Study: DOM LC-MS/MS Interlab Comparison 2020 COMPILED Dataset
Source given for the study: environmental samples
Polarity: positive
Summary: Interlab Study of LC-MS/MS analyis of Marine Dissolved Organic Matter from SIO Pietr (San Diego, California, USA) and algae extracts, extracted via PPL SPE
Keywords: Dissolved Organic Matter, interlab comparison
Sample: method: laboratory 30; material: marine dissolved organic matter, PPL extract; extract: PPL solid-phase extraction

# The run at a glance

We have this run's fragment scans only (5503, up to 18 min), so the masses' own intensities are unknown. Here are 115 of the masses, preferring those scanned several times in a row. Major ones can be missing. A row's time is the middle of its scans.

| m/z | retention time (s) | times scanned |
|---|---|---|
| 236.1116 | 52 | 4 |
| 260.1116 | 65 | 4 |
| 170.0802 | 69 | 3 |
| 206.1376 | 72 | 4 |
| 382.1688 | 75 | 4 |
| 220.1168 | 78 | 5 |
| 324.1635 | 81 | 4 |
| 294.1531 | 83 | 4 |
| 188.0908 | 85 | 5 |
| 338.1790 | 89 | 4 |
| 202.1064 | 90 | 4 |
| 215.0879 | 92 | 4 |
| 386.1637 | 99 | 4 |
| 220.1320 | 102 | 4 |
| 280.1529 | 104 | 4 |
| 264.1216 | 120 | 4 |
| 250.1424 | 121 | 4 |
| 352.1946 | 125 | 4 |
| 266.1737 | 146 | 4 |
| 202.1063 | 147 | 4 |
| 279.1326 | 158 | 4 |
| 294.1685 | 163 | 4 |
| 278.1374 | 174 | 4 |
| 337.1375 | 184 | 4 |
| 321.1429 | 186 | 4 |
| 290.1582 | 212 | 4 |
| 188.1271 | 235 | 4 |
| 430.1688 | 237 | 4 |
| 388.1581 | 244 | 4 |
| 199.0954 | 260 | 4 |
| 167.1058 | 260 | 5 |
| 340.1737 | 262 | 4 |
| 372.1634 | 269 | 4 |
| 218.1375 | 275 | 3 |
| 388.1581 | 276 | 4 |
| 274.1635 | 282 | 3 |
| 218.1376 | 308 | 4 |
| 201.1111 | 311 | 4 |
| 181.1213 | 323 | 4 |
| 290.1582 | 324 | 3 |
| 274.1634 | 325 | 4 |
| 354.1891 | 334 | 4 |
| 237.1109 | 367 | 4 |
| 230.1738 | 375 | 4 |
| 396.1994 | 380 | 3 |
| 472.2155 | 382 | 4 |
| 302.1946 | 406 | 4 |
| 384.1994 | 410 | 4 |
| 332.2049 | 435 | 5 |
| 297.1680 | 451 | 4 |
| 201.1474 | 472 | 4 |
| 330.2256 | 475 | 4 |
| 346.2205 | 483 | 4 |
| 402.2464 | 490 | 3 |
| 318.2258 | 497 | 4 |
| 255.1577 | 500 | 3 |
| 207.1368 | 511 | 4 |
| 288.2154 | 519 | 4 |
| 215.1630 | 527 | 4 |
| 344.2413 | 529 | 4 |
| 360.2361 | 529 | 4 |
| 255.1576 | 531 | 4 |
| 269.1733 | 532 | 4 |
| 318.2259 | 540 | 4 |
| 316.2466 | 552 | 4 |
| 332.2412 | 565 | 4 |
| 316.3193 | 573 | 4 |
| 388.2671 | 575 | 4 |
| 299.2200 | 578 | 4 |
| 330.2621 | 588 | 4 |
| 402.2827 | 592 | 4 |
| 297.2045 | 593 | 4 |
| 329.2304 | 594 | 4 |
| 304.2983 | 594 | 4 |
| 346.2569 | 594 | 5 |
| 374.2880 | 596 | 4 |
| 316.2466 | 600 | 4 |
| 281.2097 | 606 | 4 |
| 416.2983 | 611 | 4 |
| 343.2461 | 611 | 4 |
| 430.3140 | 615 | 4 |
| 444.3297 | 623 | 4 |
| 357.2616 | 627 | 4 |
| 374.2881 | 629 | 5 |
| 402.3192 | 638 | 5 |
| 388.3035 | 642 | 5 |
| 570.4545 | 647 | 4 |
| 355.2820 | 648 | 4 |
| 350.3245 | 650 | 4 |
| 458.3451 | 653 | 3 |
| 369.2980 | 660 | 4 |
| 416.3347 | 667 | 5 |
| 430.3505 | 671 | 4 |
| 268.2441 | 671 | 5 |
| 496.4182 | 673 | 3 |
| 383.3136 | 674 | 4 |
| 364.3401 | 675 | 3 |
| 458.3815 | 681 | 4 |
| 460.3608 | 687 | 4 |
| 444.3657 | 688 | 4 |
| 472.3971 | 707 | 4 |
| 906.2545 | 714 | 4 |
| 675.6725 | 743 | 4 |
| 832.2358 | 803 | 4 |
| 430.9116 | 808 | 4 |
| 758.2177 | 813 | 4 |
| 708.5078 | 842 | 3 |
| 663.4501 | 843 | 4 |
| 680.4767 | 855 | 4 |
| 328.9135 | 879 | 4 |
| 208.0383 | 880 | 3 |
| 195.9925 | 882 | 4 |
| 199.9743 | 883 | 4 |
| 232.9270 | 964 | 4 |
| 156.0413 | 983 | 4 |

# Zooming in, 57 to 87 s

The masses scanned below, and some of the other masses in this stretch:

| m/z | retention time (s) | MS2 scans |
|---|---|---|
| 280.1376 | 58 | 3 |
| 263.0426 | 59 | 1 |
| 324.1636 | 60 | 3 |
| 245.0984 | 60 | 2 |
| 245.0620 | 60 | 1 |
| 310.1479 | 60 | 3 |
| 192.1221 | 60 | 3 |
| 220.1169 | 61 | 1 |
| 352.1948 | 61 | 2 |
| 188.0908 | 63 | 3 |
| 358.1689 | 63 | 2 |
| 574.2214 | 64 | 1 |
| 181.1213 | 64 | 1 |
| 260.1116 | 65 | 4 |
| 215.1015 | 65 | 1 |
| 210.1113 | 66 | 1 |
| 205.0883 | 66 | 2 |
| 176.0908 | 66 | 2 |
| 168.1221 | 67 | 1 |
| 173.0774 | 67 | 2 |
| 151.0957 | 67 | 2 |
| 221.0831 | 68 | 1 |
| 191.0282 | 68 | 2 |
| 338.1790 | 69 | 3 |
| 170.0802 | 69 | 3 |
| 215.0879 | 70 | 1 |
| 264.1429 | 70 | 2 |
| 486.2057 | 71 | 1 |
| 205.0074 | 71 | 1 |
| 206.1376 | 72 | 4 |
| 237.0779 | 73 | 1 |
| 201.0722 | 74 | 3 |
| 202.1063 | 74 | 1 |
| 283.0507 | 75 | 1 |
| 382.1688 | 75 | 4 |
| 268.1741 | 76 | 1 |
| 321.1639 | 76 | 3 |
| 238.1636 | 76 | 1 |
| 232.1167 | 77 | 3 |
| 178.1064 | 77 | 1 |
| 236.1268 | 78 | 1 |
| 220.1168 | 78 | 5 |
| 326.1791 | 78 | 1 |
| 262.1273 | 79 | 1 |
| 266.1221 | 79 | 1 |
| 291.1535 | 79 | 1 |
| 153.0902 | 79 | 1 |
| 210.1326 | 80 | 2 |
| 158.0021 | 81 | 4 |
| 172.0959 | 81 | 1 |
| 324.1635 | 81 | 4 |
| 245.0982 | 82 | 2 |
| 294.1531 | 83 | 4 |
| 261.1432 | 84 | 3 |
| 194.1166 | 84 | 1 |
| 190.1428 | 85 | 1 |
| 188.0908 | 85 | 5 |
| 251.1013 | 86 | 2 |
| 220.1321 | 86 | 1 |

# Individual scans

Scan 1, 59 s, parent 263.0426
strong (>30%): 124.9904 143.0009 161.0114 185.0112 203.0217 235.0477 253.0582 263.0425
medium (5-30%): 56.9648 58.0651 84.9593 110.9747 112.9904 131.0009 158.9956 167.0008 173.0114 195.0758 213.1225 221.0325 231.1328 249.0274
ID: Likely calcium adduct ion: CaC8H15O7+. (p = 0.76)

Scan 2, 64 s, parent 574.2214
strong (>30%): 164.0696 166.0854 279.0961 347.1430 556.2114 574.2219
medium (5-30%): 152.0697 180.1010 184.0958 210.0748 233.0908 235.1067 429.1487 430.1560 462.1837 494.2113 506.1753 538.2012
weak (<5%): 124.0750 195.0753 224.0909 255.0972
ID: Losses from the precursor: H2O to 556.2114, 2 H2O to 538.2012. Tentative formulas, best first: C24H36N3O13+, score 0.53. Top candidate: [M+H]+ of C24H35N3O13. Under C24H36N3O13+: assigned ions: 556.2114 C24H34N3O12+, 538.2012 C24H32N3O11+, 506.1753 C23H28N3O10+, 494.2113 C23H32N3O9+, 462.1837 C22H28N3O8+, 429.1487 C18H25N2O10+, 347.1430 C14H23N2O8+, 279.0961 C13H15N2O5+, 235.1067 C12H15N2O3+, 233.0908 C12H13N2O3+, 224.0909 C11H14NO4+, 210.0748 C10H12NO4+, 195.0753 C9H11N2O3+, 184.0958 C9H14NO3+, 180.1010 C10H14NO2+, 166.0854 C9H12NO2+, 164.0696 C9H10NO2+, 152.0697 C8H10NO2+, 124.0750 C7H10NO+.

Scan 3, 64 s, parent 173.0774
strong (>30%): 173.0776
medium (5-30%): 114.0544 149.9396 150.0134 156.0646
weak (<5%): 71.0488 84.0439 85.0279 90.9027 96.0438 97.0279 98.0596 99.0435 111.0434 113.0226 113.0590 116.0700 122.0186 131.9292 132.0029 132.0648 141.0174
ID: Tentative composition C6H14NaO4+. The call may need more than this one scan.

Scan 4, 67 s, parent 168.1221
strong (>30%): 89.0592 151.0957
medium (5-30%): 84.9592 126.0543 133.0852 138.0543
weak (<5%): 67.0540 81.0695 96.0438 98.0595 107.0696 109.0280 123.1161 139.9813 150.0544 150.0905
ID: [M+NH4]+ of C6H14O4, probably Triethylene glycol, OCCOCCOCCO. (p = 0.79). Likely class: Organooxygen compounds.
Ranked candidates for C6H14O4 [M+NH4]+: 0.79 Triethylene glycol, OCCOCCOCCO; 0.21 other
Peak assignments: 89.0592: C4H9O2+ from *CCOCCO; 107.0696: C4H11O3+ from *OCCOCCO; 133.0852: C6H13O3+ (H2O + NH3 lost); 151.0957: C6H15O4+ (NH3 lost)

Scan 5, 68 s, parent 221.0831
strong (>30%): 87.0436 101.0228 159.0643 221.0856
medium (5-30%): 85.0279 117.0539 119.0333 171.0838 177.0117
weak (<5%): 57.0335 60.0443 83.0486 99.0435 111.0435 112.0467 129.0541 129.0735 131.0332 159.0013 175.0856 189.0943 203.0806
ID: Likely formula C9H17O4S ([M]+, ion C9H17O4S+). (p = 0.77).
Ranked candidates for C9H17O4S [M]+: 0.12 COC(=O)CC(=O)OCCC[S+](C)C (in silico); 0.88 other
Peak assignments: 57.0335: C3H5O+; 85.0279: C4H5O2+; 87.0436: C4H7O2+; 101.0228: C4H5O3+; 111.0435: C6H7O2+; 117.0539: C5H9O3+; 119.0333: C4H7O4+; 159.0643: C7H11O4+ (C2H6S lost); 221.0856: C9H17O4S+ precursor

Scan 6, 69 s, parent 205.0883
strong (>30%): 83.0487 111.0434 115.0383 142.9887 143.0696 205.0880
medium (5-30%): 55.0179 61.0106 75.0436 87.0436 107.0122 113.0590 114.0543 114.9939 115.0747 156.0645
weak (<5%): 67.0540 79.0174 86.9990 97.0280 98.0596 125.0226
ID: Tentative composition C9H17O3S+. (p = 0.60).
Ranked candidates for C9H17O3S [M]+: 0.14 COC(=O)CCC(=O)CC[S+](C)C (in silico); 0.86 other
Peak assignments: 55.0179: C3H3O+; 61.0106: C2H5S+; 75.0436: C3H7O2+; 83.0487: C5H7O+; 87.0436: C4H7O2+; 111.0434: C6H7O2+; 113.0590: C6H9O2+ (C3H8OS lost); 115.0383: C5H7O3+ (C4H10S lost); 115.0747: C6H11O2+ (C3H6OS lost); 143.0696: C7H11O3+ (C2H6S lost); 205.0880: C9H17O3S+ precursor

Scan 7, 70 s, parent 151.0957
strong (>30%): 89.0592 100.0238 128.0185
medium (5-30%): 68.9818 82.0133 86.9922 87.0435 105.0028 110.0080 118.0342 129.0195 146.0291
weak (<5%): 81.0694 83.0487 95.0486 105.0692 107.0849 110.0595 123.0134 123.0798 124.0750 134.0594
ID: Elutes with scan 4, and together they fit one molecule, C6H14O4, as [M+NH4]+ there and [M+H]+ here. That would make the ion C6H15O4+.

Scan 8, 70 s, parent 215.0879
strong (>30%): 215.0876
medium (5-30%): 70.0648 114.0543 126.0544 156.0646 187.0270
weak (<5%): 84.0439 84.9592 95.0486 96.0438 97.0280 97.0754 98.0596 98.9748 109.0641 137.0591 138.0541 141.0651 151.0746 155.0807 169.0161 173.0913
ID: By mass alone: 173.0913 C7H13N2O3+, 156.0646 C7H10NO3+, 155.0807 C7H11N2O2+, 141.0651 C6H9N2O2+, 138.0541 C7H8NO2+, 97.0754 C5H9N2+, 96.0438 C5H6NO+, 84.0439 C4H6NO+. Commonly read as 84.0439 (glutamate or glutamine fragment), though other structures fit.

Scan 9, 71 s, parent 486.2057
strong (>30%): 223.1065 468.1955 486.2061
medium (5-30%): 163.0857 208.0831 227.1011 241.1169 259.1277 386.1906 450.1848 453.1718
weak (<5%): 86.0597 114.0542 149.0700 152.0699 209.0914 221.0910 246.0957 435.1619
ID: Tentative composition C21H32N3O10+. (p = 0.59).
Peak assignments: 149.0700: C8H9N2O+; 163.0857: C9H11N2O+; 208.0831: C10H12N2O3+•; 223.1065: C11H15N2O3+; 227.1011: C10H15N2O4+; 241.1169: C11H17N2O4+; 259.1277: C11H19N2O5+; 386.1906: C17H28N3O7+; 450.1848: C21H28N3O8+ (2 H2O lost); 468.1955: C21H30N3O9+ (H2O lost); 486.2061: C21H32N3O10+ precursor

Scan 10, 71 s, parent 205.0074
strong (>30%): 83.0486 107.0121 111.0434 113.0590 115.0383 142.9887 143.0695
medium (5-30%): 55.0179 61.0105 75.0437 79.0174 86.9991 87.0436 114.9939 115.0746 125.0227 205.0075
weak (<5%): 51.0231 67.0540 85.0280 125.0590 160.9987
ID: By mass alone: 79.0174 C5H3O+. Tentative formulas, best first: C7H10O3PS+, score 0.09.

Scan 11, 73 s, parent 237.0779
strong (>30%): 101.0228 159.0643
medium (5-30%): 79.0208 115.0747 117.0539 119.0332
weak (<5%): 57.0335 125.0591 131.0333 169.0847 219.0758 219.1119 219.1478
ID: Tentative formulas, best first: C9H17O5S+, score 0.86. Top candidate: [M+H]+ of C9H16O5S. Under C9H17O5S+: peaks explained: 159.0643 C7H11O4+, 119.0332 C4H7O4+, 117.0539 C5H9O3+, 115.0747 C6H11O2+, 101.0228 C4H5O3+, 79.0208 C2H7OS+.

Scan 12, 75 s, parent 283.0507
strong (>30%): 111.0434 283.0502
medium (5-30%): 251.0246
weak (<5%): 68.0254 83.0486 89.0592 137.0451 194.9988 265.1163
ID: Losses from the precursor: CH4O to 251.0246. Tentative formulas, best first: C17H12ClO2+, score 0.52. Under C17H12ClO2+: fragments: 251.0246 C16H8ClO+, 111.0434 C6H7O2+, 83.0486 C5H7O+.

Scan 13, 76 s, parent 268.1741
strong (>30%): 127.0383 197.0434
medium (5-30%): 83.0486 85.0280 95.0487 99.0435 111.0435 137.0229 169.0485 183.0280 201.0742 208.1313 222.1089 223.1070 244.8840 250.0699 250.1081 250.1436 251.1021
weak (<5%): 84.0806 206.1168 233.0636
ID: Tentative composition C11H26NO6+. The call may need more than this one scan.

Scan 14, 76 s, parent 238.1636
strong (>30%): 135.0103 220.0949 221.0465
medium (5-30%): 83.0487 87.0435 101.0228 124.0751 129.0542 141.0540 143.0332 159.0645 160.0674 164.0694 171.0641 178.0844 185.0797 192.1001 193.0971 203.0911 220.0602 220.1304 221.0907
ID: Tentative composition C10H24NO5+. This ion alone may not settle the call.

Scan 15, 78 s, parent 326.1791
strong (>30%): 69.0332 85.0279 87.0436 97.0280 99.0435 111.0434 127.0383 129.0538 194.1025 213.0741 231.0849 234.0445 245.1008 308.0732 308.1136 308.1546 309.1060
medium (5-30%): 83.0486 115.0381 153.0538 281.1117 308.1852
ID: Tentative composition C13H28NO8+. The call may need more than this one scan. (p = 0.75).
Peak assignments: 69.0332: C4H5O+; 83.0486: C5H7O+; 85.0279: C4H5O2+; 87.0436: C4H7O2+; 97.0280: C5H5O2+; 99.0435: C5H7O2+; 111.0434: C6H7O2+; 115.0381: C5H7O3+; 127.0383: C6H7O3+; 129.0538: C6H9O3+; 153.0538: C8H9O3+; 213.0741: C10H13O5+; 231.0849: C10H15O6+; 245.1008: C11H17O6+

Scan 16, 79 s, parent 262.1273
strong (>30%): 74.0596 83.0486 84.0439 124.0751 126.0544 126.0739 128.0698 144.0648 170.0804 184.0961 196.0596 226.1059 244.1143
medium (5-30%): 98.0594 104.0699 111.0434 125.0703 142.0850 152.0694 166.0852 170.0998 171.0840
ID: Tentative composition C11H20NO6+. The call may need more than this one scan. (p = 0.63).
Peak assignments: 83.0486: C5H7O+; 111.0434: C6H7O2+; 152.0694: C8H10NO2+; 166.0852: C9H12NO2+; 170.0804: C8H12NO3+ (C3H8O3 lost); 184.0961: C9H14NO3+ (C2H6O3 lost); 196.0596: C9H10NO4+; 226.1059: C11H16NO4+ (2 H2O lost)

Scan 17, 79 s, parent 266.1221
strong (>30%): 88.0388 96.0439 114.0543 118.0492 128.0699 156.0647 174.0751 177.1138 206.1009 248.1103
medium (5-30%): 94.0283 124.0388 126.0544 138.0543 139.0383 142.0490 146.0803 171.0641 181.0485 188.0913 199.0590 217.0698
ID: Likely formula C10H19NO7 ([M+H]+, ion C10H20NO7+). (p = 0.86).
Peak assignments: 88.0388: C3H6NO2+; 94.0283: C5H4NO+; 96.0439: C5H6NO+; 114.0543: C5H8NO2+; 118.0492: C4H8NO3+; 124.0388: C6H6NO2+; 126.0544: C6H8NO2+; 128.0699: C6H10NO2+; 138.0543: C7H8NO2+; 139.0383: C7H7O3+; 142.0490: C6H8NO3+; 146.0803: C6H12NO3+; 156.0647: C7H10NO3+; 171.0641: C8H11O4+; 174.0751: C7H12NO4+ (C3H8O3 lost); 181.0485: C9H9O4+; 188.0913: C8H14NO4+ (C2H6O3 lost); 199.0590: C9H11O5+; 206.1009: C8H16NO5+ (C2H4O2 lost); 217.0698: C9H13O6+

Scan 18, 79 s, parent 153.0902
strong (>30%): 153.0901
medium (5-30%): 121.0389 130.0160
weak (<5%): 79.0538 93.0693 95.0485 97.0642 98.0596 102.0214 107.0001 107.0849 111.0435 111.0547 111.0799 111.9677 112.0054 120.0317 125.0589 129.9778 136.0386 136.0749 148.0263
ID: Likely formula C9H12O2 ([M+H]+, ion C9H13O2+).

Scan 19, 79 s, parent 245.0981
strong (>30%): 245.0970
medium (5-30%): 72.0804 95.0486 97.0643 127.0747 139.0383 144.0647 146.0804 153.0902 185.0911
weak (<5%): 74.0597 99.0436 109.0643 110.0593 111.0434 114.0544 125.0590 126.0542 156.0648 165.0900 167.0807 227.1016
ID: By mass alone: 167.0807 C8H11N2O2+, 109.0643 C7H9O+, 95.0486 C6H7O+. Tentative formulas, best first: C7H13N6O4+, score 0.15.

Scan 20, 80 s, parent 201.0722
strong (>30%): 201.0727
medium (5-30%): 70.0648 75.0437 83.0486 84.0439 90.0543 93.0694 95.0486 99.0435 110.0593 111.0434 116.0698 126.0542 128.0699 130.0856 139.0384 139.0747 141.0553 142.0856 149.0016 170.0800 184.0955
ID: By mass alone: 128.0699 C6H10NO2+, 126.0542 C6H8NO2+, 110.0593 C6H8NO+, 75.0437 C3H7O2+.

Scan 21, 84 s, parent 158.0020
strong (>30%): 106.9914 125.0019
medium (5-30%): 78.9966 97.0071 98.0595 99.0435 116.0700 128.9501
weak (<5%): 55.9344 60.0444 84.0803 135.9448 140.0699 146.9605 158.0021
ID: Unknown.

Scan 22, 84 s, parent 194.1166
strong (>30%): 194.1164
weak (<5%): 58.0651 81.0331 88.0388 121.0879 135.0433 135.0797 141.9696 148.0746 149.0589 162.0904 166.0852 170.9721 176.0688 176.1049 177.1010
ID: Likely formula C11H15NO2 ([M+H]+, ion C11H16NO2+). (p = 0.84).
Peak assignments: 58.0651: C3H8N+; 81.0331: C5H5O+; 88.0388: C3H6NO2+; 121.0879: C8H11N+•; 135.0433: C8H7O2+ (C3H9N lost); 135.0797: C9H11O+ (C2H5NO lost); 148.0746: C9H10NO+ (C2H6O lost); 149.0589: C9H9O2+ (C2H7N lost); 162.0904: C10H12NO+ (CH4O lost); 166.0852: C9H12NO2+ (C2H4 lost); 194.1164: C11H16NO2+ precursor

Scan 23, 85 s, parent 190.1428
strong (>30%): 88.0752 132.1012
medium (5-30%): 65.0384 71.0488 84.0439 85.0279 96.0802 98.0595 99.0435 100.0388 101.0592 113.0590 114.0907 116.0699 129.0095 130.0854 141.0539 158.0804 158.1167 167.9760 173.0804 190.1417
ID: Likely formula C9H19NO3 ([M+H]+, ion C9H20NO3+). (p = 0.83).
Ranked candidates for C9H19NO3 [M+H]+: 0.13 4-(dimethylamino)-6-methoxy-2-methyloxan-3-ol, COC1CC(N(C)C)C(O)C(C)O1; 0.87 other
Peak assignments: 65.0384: C5H5+; 71.0488: C4H7O+; 84.0439: C4H6NO+; 85.0279: C4H5O2+; 88.0752: C4H10NO+; 96.0802: C6H10N+; 98.0595: C5H8NO+; 99.0435: C5H7O2+; 100.0388: C4H6NO2+; 101.0592: C5H9O2+ (C4H11NO lost); 113.0590: C6H9O2+; 114.0907: C6H12NO+ (C3H8O2 lost); 116.0699: C5H10NO2+ (C4H10O lost); 130.0854: C6H12NO2+ (C3H8O lost); 132.1012: C6H14NO2+ (C3H6O lost); 158.1167: C8H16NO2+ (CH4O lost); 190.1417: C9H20NO3+ precursor

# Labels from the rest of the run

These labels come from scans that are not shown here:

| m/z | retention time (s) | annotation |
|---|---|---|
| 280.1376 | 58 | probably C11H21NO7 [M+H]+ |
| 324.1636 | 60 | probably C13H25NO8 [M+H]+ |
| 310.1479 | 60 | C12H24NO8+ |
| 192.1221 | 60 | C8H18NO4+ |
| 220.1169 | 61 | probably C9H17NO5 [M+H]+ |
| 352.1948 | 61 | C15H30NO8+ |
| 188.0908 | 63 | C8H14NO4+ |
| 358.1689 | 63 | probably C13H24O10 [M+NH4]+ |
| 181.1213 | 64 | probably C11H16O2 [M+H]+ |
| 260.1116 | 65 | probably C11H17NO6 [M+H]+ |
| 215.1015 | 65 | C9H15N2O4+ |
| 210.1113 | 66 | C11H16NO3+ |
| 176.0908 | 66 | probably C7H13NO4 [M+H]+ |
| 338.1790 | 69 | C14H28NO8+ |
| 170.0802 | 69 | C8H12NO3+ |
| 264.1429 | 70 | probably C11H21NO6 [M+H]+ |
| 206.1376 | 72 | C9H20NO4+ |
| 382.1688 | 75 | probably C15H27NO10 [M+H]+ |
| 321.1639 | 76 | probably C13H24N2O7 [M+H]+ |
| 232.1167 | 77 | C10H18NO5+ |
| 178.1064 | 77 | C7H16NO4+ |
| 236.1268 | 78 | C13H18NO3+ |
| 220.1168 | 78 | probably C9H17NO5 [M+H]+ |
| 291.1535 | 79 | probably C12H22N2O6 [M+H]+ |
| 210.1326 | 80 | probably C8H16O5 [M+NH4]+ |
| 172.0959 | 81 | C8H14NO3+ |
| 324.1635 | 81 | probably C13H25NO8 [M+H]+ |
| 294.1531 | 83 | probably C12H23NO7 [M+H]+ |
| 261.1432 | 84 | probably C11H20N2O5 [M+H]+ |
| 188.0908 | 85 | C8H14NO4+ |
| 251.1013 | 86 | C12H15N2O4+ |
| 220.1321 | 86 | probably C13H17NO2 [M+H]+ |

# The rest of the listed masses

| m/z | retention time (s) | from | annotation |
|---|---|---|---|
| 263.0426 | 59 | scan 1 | probably a calcium adduct ion |
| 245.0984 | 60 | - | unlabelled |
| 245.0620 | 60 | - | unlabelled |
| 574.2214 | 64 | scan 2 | unlabelled |
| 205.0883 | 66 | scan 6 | tentatively C9H17O3S+ |
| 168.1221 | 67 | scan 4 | likely Triethylene glycol, C6H14O4 [M+NH4]+, usually a lab contaminant |
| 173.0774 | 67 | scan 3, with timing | probably [M+Na]+ of the molecule that gives 168.1221 (likely Triethylene glycol), usually a lab contaminant |
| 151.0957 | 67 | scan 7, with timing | probably [M+H]+ of the molecule that gives 168.1221 (likely Triethylene glycol), usually a lab contaminant |
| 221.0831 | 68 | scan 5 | probably C9H17O4S [M]+ |
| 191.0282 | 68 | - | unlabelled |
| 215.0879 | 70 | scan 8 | unlabelled |
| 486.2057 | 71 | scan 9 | tentatively C21H32N3O10+ |
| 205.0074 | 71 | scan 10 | unlabelled |
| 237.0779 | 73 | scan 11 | unlabelled |
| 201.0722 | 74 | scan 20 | unlabelled |
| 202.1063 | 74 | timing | probably [M+H-H2O]+ of the molecule that gives 220.1168 (C9H17NO5) |
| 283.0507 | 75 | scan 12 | unlabelled |
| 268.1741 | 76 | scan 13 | tentatively C11H26NO6+ |
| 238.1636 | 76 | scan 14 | tentatively C10H24NO5+ |
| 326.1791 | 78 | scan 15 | tentatively C13H28NO8+ |
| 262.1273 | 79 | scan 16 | tentatively C11H20NO6+ |
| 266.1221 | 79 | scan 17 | probably C10H19NO7 [M+H]+ |
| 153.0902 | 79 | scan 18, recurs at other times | probably C9H12O2 [M+H]+ (perhaps background, or a peak's tail) |
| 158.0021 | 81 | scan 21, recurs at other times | unlabelled (perhaps background, or a peak's tail) |
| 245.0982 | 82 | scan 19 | unlabelled |
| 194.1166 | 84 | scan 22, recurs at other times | probably C11H15NO2 [M+H]+ (perhaps background, or a peak's tail) |
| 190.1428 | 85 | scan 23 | probably C9H19NO3 [M+H]+ |

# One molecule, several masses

- At 67 s, 3 masses probably come from one molecule, likely Triethylene glycol (C6H14O4), usually a lab contaminant: 168.1221 [M+NH4]+, 151.0957 [M+H]+ and 173.0774 [M+Na]+.
- At 78 s, 2 masses probably come from one molecule, C9H17NO5: 220.1168 [M+H]+ and 202.1063 [M+H-H2O]+.